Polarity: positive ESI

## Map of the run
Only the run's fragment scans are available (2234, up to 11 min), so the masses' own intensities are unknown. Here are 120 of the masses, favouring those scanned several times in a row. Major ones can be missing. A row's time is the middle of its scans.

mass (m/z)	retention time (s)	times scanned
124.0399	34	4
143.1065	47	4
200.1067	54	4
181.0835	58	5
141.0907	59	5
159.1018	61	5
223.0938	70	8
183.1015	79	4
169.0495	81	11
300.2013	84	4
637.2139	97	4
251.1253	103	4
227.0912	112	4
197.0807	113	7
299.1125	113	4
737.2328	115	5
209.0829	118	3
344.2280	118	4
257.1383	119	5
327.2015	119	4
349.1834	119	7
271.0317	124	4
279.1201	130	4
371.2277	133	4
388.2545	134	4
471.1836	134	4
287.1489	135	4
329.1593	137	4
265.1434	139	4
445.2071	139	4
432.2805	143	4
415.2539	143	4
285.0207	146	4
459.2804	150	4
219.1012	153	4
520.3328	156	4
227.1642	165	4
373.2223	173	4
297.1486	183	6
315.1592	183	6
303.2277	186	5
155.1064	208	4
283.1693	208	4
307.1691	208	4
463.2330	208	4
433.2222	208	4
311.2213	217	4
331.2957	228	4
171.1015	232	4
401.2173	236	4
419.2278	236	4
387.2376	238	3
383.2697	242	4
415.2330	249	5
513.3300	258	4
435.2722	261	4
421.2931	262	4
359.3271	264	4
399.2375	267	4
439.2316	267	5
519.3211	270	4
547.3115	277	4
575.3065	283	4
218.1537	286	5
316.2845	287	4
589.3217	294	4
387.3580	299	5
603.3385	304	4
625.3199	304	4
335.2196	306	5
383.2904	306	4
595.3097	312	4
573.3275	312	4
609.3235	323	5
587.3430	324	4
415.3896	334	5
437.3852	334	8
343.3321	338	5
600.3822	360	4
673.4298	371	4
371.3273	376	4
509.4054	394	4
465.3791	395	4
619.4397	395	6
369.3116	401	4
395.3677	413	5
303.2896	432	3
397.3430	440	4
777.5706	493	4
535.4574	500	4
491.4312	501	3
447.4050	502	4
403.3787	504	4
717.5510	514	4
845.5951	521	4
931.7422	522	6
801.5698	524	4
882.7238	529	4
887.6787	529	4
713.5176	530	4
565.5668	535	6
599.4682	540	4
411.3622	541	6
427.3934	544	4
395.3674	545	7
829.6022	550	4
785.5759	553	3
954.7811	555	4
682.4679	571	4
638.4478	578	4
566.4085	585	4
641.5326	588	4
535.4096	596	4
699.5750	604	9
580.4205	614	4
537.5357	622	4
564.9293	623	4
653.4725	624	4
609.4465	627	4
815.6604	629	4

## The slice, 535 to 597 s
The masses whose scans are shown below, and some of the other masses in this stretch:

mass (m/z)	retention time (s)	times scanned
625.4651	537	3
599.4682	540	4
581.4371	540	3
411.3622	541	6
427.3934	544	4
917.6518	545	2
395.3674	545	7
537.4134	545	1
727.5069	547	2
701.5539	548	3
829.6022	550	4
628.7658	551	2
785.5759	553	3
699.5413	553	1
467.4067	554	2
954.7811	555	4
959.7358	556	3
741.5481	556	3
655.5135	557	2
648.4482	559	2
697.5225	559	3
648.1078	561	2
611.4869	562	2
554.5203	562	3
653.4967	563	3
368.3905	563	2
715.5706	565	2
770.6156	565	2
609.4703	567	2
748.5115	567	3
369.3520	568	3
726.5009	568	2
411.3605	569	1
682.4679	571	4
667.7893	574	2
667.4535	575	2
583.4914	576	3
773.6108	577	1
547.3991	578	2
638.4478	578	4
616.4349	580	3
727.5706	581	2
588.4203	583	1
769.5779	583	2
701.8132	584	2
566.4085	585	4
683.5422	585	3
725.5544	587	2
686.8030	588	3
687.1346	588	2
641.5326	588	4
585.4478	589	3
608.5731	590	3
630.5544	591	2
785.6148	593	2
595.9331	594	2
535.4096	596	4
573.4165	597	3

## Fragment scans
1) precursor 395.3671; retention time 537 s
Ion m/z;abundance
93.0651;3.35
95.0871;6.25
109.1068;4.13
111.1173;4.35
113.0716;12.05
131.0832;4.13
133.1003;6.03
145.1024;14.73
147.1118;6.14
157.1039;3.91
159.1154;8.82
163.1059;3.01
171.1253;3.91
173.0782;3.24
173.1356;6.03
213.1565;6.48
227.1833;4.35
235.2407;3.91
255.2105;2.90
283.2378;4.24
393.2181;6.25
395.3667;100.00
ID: Ion formula probably C29H47+.

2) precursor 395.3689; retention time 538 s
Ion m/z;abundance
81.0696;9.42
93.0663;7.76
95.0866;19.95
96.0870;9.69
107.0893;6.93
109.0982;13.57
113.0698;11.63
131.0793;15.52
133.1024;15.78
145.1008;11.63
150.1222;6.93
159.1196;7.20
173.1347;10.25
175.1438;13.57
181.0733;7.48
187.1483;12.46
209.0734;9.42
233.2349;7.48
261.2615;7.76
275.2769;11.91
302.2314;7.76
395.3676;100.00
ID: Ion formula probably C29H47+. A better scan would help confirm this.

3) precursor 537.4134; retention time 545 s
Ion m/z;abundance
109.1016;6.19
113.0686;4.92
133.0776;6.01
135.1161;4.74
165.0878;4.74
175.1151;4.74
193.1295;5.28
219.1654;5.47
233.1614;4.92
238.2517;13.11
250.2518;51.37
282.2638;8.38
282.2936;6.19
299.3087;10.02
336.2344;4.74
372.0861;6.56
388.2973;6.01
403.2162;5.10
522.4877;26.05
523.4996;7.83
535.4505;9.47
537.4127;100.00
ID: By mass alone: 135.1161 C10H15+, 109.1016 C8H13+.

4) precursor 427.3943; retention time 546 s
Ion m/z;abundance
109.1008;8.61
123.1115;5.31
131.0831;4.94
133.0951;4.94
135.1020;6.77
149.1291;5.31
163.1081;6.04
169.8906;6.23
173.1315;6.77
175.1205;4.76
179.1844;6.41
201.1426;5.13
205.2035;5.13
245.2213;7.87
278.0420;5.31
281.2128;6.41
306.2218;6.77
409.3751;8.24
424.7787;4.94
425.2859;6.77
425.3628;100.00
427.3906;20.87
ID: Ion formula C30H51O+; adduct and structure open. A better scan would help confirm this. Some main peaks are unassigned, so the spectrum may be mixed.

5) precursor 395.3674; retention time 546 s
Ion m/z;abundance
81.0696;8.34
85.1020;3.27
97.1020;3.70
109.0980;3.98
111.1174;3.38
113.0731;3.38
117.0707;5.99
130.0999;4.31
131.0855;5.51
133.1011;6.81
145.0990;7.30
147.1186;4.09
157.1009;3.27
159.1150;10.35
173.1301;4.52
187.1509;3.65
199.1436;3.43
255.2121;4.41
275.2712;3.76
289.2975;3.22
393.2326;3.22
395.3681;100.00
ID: Ion formula C29H47+; adduct and structure open. A better scan would help confirm this.

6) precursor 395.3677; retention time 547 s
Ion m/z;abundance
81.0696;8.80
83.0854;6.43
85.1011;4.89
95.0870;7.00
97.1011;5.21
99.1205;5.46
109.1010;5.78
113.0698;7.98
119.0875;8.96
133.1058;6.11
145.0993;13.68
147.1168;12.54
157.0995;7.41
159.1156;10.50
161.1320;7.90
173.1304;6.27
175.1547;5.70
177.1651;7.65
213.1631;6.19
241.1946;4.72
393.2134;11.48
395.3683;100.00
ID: Ion formula probably C29H47+.

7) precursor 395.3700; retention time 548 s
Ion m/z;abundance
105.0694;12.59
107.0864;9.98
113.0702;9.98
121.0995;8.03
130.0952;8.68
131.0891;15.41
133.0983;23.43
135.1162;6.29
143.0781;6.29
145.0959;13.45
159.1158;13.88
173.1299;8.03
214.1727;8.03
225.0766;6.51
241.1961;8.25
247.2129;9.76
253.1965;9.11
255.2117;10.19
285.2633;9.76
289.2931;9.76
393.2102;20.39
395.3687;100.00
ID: By mass alone: 135.1162 C10H15+, 113.0702 C5H9N2O+, 105.0694 C8H9+.

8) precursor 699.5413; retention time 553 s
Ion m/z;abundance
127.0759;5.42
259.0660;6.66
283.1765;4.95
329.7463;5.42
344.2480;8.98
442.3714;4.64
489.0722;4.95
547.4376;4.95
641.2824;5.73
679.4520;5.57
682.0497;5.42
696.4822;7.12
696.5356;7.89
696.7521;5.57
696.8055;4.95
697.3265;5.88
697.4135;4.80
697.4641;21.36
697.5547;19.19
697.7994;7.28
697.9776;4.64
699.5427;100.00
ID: By mass alone: 127.0759 C7H11O2+.

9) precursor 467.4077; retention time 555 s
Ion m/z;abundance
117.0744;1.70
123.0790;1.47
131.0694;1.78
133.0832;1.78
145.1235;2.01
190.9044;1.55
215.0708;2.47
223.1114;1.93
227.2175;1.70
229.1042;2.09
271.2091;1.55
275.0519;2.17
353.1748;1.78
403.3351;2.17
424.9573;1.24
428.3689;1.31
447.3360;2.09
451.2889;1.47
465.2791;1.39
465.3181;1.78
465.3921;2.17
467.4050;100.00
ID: Ion formula probably C27H56NaO4+. This ion alone may not settle the call.

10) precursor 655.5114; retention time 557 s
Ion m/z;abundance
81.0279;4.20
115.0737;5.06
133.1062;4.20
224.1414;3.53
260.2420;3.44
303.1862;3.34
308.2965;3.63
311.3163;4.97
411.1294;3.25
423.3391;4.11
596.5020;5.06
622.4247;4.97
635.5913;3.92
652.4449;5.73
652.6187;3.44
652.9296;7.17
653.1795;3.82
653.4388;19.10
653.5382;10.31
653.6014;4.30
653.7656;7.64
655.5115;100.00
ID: No annotation.

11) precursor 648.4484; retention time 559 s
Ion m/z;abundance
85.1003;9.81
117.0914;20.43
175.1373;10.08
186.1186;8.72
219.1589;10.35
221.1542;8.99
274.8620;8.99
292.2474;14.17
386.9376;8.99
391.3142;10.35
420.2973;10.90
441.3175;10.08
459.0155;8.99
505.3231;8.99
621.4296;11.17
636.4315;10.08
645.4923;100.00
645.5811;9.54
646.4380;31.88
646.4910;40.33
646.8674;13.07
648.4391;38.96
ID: By mass alone: 117.0914 C6H13O2+.

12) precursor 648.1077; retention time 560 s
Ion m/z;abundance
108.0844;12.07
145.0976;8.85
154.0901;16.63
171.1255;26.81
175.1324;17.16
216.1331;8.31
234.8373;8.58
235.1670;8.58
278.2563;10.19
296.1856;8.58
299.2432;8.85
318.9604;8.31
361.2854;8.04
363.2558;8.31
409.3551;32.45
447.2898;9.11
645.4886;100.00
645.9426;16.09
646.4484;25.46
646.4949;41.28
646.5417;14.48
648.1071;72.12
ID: No annotation.

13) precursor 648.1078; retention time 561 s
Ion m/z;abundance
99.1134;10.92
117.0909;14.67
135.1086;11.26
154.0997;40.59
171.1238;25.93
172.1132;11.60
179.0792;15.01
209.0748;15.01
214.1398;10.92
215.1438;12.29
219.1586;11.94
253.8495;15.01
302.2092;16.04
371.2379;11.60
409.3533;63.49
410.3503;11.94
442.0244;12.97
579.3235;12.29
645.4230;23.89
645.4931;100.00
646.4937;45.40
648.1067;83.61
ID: By mass alone: 171.1238 C7H15N4O+, 117.0909 C6H13O2+.

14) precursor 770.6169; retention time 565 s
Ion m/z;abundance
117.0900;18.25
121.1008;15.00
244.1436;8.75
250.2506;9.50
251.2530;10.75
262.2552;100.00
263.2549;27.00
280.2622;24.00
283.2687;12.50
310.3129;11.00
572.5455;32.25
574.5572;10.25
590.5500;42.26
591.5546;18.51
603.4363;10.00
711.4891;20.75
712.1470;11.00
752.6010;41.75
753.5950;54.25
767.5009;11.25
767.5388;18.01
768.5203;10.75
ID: Ion formula C44H84NO9+; adduct and structure open. A better scan would help confirm this.

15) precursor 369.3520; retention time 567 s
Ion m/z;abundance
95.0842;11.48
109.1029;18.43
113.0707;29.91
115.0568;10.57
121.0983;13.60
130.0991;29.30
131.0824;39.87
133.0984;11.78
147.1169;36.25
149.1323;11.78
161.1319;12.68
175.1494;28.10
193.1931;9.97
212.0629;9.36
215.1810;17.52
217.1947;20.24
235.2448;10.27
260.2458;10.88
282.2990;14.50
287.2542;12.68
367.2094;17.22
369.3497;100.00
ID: Ion formula probably C27H45+.

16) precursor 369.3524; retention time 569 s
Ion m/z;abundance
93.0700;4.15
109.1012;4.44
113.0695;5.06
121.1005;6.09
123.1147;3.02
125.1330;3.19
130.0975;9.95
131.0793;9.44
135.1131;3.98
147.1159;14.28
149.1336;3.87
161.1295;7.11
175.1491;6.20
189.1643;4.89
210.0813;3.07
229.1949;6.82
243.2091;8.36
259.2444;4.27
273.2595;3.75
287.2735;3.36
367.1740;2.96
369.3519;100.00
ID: Ion formula C27H45+; adduct and structure open.

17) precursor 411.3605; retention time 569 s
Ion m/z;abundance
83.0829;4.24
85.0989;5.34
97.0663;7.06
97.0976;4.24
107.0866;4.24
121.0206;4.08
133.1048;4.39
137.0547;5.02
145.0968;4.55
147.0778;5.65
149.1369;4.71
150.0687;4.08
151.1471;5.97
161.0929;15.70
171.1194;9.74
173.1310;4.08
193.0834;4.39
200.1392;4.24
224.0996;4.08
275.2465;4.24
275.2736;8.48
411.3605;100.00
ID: Ion formula probably C29H47O+. A better scan would help confirm this.

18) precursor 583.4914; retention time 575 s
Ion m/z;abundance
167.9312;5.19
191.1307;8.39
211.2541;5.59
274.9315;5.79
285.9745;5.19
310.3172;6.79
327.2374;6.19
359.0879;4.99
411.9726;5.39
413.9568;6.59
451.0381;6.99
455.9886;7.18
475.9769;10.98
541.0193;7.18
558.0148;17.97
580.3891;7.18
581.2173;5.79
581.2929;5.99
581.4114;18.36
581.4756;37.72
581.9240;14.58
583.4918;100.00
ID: Ion formula C33H68NaO6+; adduct and structure open. This ion alone may not settle the call.

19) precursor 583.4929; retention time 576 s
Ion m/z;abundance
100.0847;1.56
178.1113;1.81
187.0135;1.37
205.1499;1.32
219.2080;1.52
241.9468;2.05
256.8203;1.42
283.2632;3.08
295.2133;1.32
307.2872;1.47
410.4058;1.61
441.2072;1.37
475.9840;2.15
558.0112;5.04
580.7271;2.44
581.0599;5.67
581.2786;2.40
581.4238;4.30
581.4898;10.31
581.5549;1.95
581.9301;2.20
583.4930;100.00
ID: Ion formula probably C33H68NaO6+. This ion alone may not settle the call.

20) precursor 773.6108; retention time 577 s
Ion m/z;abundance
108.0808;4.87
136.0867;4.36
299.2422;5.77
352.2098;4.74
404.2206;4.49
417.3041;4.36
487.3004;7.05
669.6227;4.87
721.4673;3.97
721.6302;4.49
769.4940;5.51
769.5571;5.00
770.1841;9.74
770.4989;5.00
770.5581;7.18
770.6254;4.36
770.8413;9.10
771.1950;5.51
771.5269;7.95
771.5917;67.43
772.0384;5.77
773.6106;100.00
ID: By mass alone: 136.0867 C7H10N3+, 108.0808 C7H10N+.

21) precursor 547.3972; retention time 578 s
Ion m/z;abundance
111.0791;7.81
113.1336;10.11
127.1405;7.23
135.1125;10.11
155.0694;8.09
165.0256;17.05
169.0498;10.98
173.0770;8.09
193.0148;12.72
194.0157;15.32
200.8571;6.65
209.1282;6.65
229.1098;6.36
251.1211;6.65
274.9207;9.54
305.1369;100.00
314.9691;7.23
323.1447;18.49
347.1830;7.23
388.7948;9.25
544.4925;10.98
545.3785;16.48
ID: Ion formula C33H55O6+; adduct and structure open. A better scan would help confirm this.

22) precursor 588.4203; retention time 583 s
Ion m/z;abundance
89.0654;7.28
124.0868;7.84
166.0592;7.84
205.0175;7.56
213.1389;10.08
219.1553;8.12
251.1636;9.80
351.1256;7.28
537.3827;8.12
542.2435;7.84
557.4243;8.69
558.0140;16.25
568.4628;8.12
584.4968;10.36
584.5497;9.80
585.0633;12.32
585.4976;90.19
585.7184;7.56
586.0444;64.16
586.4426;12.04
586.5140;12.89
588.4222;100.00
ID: By mass alone: 124.0868 C6H10N3+.

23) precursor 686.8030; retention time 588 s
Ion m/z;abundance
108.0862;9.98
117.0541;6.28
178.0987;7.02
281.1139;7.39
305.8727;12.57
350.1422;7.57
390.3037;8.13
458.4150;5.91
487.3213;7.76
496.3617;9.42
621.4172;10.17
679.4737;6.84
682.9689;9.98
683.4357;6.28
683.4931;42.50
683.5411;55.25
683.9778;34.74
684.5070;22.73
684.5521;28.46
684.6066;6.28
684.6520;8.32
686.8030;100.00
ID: By mass alone: 117.0541 C5H9O3+.

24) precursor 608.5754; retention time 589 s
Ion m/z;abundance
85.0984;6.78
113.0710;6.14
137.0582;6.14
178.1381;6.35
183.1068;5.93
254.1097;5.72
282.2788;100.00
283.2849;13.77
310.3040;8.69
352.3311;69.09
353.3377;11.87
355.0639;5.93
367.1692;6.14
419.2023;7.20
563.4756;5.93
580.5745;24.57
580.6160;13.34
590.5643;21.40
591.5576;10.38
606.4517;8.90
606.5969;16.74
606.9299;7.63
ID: Precursor loses H2O to 590.5643. By mass alone: 113.0710 C5H9N2O+.

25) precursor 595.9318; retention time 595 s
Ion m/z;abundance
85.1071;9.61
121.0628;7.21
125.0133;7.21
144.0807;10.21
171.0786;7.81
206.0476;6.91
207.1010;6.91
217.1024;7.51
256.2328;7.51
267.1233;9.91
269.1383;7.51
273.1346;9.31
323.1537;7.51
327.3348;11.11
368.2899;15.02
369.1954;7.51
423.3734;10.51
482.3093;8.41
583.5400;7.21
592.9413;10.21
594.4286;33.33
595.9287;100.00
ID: By mass alone: 144.0807 C10H10N+.

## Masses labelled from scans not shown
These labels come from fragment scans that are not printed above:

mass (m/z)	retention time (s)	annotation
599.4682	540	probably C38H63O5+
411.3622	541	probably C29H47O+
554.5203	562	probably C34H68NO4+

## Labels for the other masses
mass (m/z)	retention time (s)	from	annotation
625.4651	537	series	probably an ethoxylated polymer, in a series with steps of C2H4O
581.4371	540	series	probably an ethoxylated polymer, in a series with steps of C2H4O
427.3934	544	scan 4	probably C30H51O+ (the spectrum may be mixed)
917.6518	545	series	probably an ethoxylated polymer, in a series with steps of C2H4O
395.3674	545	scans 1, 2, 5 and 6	tentatively C29H47+
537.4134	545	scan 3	unassigned
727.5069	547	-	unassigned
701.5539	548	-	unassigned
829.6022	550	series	probably an ethoxylated polymer, in a series with steps of C2H4O
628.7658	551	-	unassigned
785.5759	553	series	probably an ethoxylated polymer, in a series with steps of C2H4O
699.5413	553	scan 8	unassigned
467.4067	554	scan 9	tentatively C27H56NaO4+
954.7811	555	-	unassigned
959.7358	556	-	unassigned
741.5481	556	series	probably an ethoxylated polymer, in a series with steps of C2H4O
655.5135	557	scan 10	unassigned
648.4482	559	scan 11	unassigned
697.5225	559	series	probably an ethoxylated polymer, in a series with steps of C2H4O
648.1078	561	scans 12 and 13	unassigned
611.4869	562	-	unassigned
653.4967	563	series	probably an ethoxylated polymer, in a series with steps of C2H4O
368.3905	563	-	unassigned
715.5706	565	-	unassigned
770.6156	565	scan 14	probably C44H84NO9+
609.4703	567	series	probably an ethoxylated polymer, in a series with steps of C2H4O
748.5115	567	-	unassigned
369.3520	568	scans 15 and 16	tentatively C27H45+
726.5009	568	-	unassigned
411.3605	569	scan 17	tentatively C29H47O+
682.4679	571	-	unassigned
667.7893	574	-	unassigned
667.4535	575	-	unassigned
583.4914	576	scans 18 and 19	probably C33H68NaO6+
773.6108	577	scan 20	unassigned
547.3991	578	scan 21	probably C33H55O6+
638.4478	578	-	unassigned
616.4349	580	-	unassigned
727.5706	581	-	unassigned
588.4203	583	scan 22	unassigned
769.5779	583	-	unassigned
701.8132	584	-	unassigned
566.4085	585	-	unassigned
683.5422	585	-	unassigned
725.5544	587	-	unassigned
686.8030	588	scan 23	unassigned
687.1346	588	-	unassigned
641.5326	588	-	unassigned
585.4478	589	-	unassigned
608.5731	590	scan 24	unassigned
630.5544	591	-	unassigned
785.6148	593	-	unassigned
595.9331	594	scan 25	unassigned
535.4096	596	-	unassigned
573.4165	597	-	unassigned